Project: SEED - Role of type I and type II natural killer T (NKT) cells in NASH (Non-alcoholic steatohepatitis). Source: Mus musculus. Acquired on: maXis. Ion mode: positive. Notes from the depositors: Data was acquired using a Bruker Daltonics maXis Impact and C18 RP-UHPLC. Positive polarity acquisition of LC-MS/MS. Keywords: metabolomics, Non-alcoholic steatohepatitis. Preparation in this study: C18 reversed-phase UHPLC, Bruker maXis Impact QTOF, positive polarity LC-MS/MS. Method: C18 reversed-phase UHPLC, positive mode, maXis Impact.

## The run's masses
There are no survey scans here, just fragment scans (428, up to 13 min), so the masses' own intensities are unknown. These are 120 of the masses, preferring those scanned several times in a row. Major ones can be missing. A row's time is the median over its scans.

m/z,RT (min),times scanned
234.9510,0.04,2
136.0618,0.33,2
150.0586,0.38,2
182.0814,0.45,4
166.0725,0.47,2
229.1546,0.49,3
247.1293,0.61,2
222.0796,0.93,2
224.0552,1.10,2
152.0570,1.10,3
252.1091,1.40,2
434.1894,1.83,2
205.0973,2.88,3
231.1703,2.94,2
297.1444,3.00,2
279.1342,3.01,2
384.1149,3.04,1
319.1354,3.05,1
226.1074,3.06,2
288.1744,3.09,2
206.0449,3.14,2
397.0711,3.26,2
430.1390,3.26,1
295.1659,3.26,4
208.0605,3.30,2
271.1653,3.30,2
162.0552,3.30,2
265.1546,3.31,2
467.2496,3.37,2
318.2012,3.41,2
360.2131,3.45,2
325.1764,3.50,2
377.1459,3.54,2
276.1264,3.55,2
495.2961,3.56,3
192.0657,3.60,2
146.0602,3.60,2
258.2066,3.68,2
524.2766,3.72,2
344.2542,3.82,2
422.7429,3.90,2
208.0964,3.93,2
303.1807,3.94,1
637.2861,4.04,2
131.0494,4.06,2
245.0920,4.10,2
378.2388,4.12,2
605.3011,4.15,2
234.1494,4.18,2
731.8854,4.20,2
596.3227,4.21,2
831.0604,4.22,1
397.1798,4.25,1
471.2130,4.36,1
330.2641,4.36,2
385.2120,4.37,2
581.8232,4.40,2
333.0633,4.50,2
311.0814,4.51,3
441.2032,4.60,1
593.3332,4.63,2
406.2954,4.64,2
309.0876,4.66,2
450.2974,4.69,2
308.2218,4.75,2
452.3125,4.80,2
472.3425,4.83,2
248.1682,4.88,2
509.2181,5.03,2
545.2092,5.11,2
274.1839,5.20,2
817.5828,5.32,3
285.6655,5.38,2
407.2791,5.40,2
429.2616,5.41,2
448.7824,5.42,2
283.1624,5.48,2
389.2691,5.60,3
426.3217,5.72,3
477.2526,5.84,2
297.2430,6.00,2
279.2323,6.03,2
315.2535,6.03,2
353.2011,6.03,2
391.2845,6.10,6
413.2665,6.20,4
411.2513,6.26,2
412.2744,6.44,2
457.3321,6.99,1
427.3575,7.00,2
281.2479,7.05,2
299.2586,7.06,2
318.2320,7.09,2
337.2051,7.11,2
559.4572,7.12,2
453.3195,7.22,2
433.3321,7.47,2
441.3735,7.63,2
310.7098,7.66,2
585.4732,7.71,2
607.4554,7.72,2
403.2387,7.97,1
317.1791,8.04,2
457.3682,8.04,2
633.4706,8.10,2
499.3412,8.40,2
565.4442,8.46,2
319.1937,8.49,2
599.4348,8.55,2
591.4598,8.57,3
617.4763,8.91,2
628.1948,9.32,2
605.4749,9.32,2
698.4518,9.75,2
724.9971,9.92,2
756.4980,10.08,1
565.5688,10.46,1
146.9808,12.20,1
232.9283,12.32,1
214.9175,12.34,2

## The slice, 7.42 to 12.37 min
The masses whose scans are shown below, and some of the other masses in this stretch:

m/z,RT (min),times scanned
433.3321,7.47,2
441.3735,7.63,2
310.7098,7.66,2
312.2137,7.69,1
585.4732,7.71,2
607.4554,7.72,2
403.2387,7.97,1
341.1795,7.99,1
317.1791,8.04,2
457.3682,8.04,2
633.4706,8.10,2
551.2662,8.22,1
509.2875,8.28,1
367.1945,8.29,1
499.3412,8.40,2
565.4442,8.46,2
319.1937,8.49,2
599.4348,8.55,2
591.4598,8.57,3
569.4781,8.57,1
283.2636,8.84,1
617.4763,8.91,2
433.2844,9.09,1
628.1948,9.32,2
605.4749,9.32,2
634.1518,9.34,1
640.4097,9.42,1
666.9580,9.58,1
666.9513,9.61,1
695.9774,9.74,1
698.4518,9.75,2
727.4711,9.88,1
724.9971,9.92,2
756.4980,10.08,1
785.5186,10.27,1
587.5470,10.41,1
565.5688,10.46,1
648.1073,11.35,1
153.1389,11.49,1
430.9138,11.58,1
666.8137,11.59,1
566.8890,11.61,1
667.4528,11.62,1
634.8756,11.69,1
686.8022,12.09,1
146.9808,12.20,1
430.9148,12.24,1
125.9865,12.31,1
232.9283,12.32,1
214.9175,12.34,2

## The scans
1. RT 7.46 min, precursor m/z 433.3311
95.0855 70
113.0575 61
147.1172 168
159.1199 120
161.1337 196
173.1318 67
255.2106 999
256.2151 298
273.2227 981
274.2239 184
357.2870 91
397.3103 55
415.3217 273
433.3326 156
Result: Tentative composition C27H45O4+. The call may need more than this one scan.
Peak assignments: 95.0855 C7H11+; 147.1172 C11H15+; 161.1337 C12H17+; 173.1318 C13H17+; 255.2106 C19H27+; 273.2227 C19H29O+; 397.3103 C27H41O2+ (2 H2O lost); 415.3217 C27H43O3+ (H2O lost); 433.3326 C27H45O4+ precursor

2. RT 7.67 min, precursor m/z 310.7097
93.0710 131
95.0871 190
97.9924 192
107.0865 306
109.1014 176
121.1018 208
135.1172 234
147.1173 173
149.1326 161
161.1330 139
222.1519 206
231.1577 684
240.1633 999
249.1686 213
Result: Low-mass fragments fit 109.1014 C8H13+, 107.0865 C8H11+. No confident formula. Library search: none.

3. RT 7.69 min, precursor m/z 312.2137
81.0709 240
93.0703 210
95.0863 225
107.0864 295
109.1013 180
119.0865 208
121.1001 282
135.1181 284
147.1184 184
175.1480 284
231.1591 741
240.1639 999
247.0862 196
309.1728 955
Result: Low-mass fragments fit 109.1013 C8H13+, 107.0864 C8H11+, 95.0863 C7H11+, 93.0703 C7H9+. No confident formula. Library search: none.

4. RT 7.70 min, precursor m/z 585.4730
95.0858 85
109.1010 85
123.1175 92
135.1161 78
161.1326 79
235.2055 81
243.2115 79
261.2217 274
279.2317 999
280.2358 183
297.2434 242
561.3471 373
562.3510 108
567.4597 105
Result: Tentative composition C34H65O7+.
Peak assignments: 95.0858 C7H11+; 109.1010 C8H13+; 123.1175 C9H15+; 161.1326 C12H17+; 235.2055 C16H27O+; 243.2115 C18H27+; 261.2217 C18H29O+; 279.2317 C18H31O2+; 297.2434 C18H33O3+

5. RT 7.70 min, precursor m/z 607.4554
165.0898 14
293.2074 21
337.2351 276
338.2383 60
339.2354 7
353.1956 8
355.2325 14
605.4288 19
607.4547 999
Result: Tentative composition C34H64NaO7+.
Peak assignments: 165.0898 C8H14NaO2+; 337.2351 C18H34NaO4+; 607.4547 C34H64NaO7+ precursor

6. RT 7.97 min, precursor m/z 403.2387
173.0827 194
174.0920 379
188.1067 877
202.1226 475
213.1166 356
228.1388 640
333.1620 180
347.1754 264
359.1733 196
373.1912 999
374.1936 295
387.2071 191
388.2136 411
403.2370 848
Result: Losses from the precursor: C4H8 to 347.1754. Tentative formulas, best first: C26H31N2O2+, score 0.62. If right, neutral C26H30N2O2, [M+H]+. Under C26H31N2O2+: fragments: 387.2071 C25H27N2O2+, 373.1912 C24H25N2O2+, 347.1754 C22H23N2O2+, 333.1620 C21H21N2O2+, 228.1388 C15H18NO+, 202.1226 C13H16NO+, 188.1067 C12H14NO+, 174.0920 C11H12NO+. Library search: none.

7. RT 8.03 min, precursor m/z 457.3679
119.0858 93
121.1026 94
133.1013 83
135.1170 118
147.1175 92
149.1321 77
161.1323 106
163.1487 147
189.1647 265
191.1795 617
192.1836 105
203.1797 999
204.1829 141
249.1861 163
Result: Tentatively Oleanolic acid, CC1(C)CCC2(C(=O)O)CCC3(C)C(=CCC4C5(C)CCC(O)C(C)(C)C5CCC43C)C2C1 or a related isomer (C30H48O3, [M+H]+).
Peak assignments: 119.0858 C9H11+; 133.1013 C10H13+; 135.1170 C10H15+; 147.1175 C11H15+; 149.1321 C11H17+; 161.1323 C12H17+; 163.1487 C12H19+; 189.1647 C14H21+; 191.1795 C14H23+; 203.1797 C15H23+; 249.1861 C16H25O2+
Possible structures for C30H48O3 [M+H]+ (probability): Oleanolic acid, CC1(C)CCC2(C(=O)O)CCC3(C)C(=CCC4C5(C)CCC(O)C(C)(C)C5CCC43C)C2C1, p=0.21; Ursolic acid, CC1CCC2(C(=O)O)CCC3(C)C(=CCC4C5(C)CCC(O)C(C)(C)C5CCC43C)C2C1C, p=0.12; Katonic acid, CC1(C(=O)O)CCC2(C)CCC3(C)C(=CCC4C5(C)CCC(O)C(C)(C)C5CCC43C)C2C1, p=0.07; Ursolic acid (Malol), CC1CC(C(=O)O)C2CCC3(C)C(=CCC4C5(C)CCC(O)C(C)(C)C5CCC43C)C2C1C, p=0.05; Oleanolic Acid (Caryophyllin), CC1(C)CC(C(=O)O)C2CCC3(C)C(=CCC4C5(C)CCC(O)C(C)(C)C5CCC43C)C2C1, p=0.05; none of these, p=0.50

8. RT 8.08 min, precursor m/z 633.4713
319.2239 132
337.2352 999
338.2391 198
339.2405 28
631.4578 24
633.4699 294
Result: Likely formula C36H66O7 ([M+Na]+, ion C36H66NaO7+).
Peak assignments: 319.2239 C18H32NaO3+; 337.2352 C18H34NaO4+; 633.4699 C36H66NaO7+ precursor
Possible structures for C36H66O7 [M+Na]+ (probability): CCCCCC=CCC(O)C(O)CCCCCCCC(=O)OC(CCCCCCCC(=O)O)C(O)CC=CCCCCC (in silico), p=0.06; CCCCCC=CCC(O)C(O)CCCCCCCC(=O)OC(CC=CCCCCC)C(O)CCCCCCCC(=O)O (in silico), p=0.03; CCCCCCC(O)CC=CCCCCCCC(O)C(=O)OC(CCCCCCC=CCC(O)CCCCCC)C(=O)O (in silico), p=0.03; none of these, p=0.88

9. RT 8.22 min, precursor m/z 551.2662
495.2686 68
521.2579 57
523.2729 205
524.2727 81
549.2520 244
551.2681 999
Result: Losses from the precursor: CO to 523.2729, CH2O to 521.2579. No confident formula. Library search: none.

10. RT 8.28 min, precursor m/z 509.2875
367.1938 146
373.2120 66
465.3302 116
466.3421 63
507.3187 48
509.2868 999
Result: Tentative composition C29H42NaO6+. This ion alone may not settle the call.

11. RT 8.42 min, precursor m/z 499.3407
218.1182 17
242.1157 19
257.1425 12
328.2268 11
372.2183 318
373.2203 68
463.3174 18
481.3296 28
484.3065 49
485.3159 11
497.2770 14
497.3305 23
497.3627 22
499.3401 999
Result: Tentative composition C24H52O8P+. The call may need more than this one scan.

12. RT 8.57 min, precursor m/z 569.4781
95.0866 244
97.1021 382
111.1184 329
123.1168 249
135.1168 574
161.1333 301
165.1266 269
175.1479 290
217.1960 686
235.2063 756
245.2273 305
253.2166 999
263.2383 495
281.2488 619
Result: Tentative formulas, best first: C34H65O6+, score 0.86. If right, neutral C34H64O6, [M+H]+. Under C34H65O6+: assigned ions: 281.2488 C18H33O2+, 263.2383 C18H31O+, 253.2166 C16H29O2+, 245.2273 C18H29+, 235.2063 C16H27O+, 217.1960 C16H25+, 175.1479 C13H19+, 161.1333 C12H17+, 135.1168 C10H15+, 123.1168 C9H15+, 97.1021 C7H13+, 95.0866 C7H11+. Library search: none.

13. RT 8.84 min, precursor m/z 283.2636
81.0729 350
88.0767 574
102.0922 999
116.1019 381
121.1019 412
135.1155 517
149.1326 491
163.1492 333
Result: Tentative composition C18H35O2+. Much of the strong signal is not assigned to this ion.

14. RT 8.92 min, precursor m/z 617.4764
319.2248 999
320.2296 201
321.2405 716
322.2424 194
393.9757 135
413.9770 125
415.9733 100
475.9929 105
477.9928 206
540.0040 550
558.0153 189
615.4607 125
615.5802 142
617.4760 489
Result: Tentative composition C36H66NaO6+. This scan alone may not settle the call.

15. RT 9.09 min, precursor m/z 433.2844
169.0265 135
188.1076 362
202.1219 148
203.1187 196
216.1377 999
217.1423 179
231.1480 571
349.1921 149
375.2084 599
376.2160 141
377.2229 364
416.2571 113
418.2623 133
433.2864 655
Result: Likely CCOc1ccc2c(c1)C(C)=CC(C)(C)N2c1cc(OCC)cc2c1NC(C)(C)C=C2C (C28H36N2O2, [M+H]+).
Peak assignments: 188.1076 C12H14NO+; 203.1187 C12H15N2O+; 216.1377 C14H18NO+; 349.1921 C22H25N2O2+ (C6H12 lost); 375.2084 C24H27N2O2+ (C4H10 lost); 376.2160 C24H28N2O2+•; 377.2229 C24H29N2O2+ (C4H8 lost); 418.2623 C27H34N2O2+•; 433.2864 C28H37N2O2+ precursor
Possible structures for C28H36N2O2 [M+H]+ (probability): CCOc1ccc2c(c1)C(C)=CC(C)(C)N2c1cc(OCC)cc2c1NC(C)(C)C=C2C, p=0.71; none of these, p=0.29

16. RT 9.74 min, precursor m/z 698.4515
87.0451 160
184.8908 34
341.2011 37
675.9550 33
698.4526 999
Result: Likely siloxane background ion. This scan alone may not settle the call.

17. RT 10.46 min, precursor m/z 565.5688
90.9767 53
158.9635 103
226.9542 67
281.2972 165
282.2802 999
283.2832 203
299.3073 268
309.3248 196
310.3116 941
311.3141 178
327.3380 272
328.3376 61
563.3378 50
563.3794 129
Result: Tentative composition C36H73N2O2+. The call may need more than this one scan.
Peak assignments: 282.2802 C18H36NO+; 299.3073 C18H39N2O+; 310.3116 C20H40NO+; 327.3380 C20H43N2O+
Possible structures for C36H72N2O2 [M+H]+ (probability): N-[2-(hexadecanoylamino)ethyl]octadecanamide, CCCCCCCCCCCCCCCCCC(=O)NCCNC(=O)CCCCCCCCCCCCCCC, p=0.10; CCCCCCCCCCCCCCCC(=O)NCCN(CC)C(=O)CCCCCCCCCCCCCCC (in silico), p=0.04; none of these, p=0.86

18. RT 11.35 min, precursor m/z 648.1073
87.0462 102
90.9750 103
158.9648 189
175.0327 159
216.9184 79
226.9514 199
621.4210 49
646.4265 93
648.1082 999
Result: Likely inorganic or metal-containing ion.

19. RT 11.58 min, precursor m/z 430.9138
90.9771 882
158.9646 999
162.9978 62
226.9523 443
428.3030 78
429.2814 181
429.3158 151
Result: Likely salt cluster ion.

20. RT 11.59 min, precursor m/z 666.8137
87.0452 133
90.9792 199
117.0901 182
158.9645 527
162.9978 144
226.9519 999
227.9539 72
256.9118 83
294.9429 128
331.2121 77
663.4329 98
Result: Likely inorganic or metal-containing ion.

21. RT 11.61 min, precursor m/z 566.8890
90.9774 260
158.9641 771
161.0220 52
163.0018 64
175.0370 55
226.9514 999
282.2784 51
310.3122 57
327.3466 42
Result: Likely salt cluster ion.

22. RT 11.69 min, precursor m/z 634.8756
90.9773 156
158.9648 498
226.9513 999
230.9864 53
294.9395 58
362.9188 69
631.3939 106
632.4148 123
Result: Likely salt cluster ion.

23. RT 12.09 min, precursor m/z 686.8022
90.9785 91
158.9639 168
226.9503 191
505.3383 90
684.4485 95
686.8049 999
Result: Likely inorganic or metal-containing ion.

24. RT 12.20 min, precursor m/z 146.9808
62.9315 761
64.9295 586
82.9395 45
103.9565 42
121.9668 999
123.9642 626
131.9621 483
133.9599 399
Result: Likely inorganic or metal-containing ion.

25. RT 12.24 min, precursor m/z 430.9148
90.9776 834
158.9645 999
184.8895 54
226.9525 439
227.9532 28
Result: Likely salt cluster ion.

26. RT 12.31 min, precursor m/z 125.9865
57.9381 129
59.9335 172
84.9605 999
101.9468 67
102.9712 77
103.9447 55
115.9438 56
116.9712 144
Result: Likely inorganic or metal-containing ion.

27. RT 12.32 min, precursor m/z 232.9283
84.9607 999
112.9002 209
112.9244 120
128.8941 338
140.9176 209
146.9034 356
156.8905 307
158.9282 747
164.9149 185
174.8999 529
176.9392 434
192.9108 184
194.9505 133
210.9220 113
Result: Likely inorganic or metal-containing ion.

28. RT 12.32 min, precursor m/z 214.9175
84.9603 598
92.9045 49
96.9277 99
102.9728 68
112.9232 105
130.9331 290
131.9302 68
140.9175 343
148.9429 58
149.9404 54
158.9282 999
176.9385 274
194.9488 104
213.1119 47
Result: Likely inorganic or metal-containing ion.

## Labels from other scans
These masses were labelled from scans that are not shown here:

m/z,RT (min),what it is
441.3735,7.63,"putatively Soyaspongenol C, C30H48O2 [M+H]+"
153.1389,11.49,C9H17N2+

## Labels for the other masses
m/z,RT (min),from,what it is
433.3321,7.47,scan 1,tentatively C27H45O4+
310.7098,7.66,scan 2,unlabelled
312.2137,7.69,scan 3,unlabelled
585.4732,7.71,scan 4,tentatively C34H65O7+
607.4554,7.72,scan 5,tentatively C34H64NaO7+
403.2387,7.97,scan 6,unlabelled
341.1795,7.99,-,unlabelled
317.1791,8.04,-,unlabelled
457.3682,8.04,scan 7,"tentatively Oleanolic acid or an isomer, C30H48O3 [M+H]+"
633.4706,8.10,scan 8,probably C36H66O7 [M+Na]+
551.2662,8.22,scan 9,unlabelled
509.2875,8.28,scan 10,tentatively C29H42NaO6+
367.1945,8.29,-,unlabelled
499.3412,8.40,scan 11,tentatively C24H52O8P+
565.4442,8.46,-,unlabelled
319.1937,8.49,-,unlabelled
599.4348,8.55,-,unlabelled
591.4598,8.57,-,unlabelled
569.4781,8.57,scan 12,unlabelled
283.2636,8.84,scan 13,tentatively C18H35O2+ (the spectrum may be mixed)
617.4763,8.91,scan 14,tentatively C36H66NaO6+
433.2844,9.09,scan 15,"likely CCOc1ccc2c(c1)C(C)=CC(C)(C)N2c1cc(OCC)cc2c1NC(C)(C)C=C2C, C28H36N2O2 [M+H]+, usually a lab contaminant"
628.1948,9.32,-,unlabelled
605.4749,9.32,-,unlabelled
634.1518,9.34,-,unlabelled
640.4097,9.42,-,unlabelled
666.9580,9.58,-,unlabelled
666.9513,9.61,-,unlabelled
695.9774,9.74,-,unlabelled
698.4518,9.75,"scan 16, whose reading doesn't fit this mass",unlabelled
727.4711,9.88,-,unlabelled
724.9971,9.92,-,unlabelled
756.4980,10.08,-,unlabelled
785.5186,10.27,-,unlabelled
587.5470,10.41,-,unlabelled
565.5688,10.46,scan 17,tentatively C36H73N2O2+
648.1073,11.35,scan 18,probably an inorganic or metal-containing ion
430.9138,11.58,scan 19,probably a salt cluster ion
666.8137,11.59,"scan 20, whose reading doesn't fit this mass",unlabelled
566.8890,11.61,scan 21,probably a salt cluster ion
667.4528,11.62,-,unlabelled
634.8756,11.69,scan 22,probably a salt cluster ion
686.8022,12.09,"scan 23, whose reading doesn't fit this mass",unlabelled
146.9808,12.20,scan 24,probably an inorganic or metal-containing ion
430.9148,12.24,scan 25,probably a salt cluster ion
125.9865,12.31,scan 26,probably an inorganic or metal-containing ion
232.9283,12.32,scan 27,probably an inorganic or metal-containing ion
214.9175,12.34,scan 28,probably an inorganic or metal-containing ion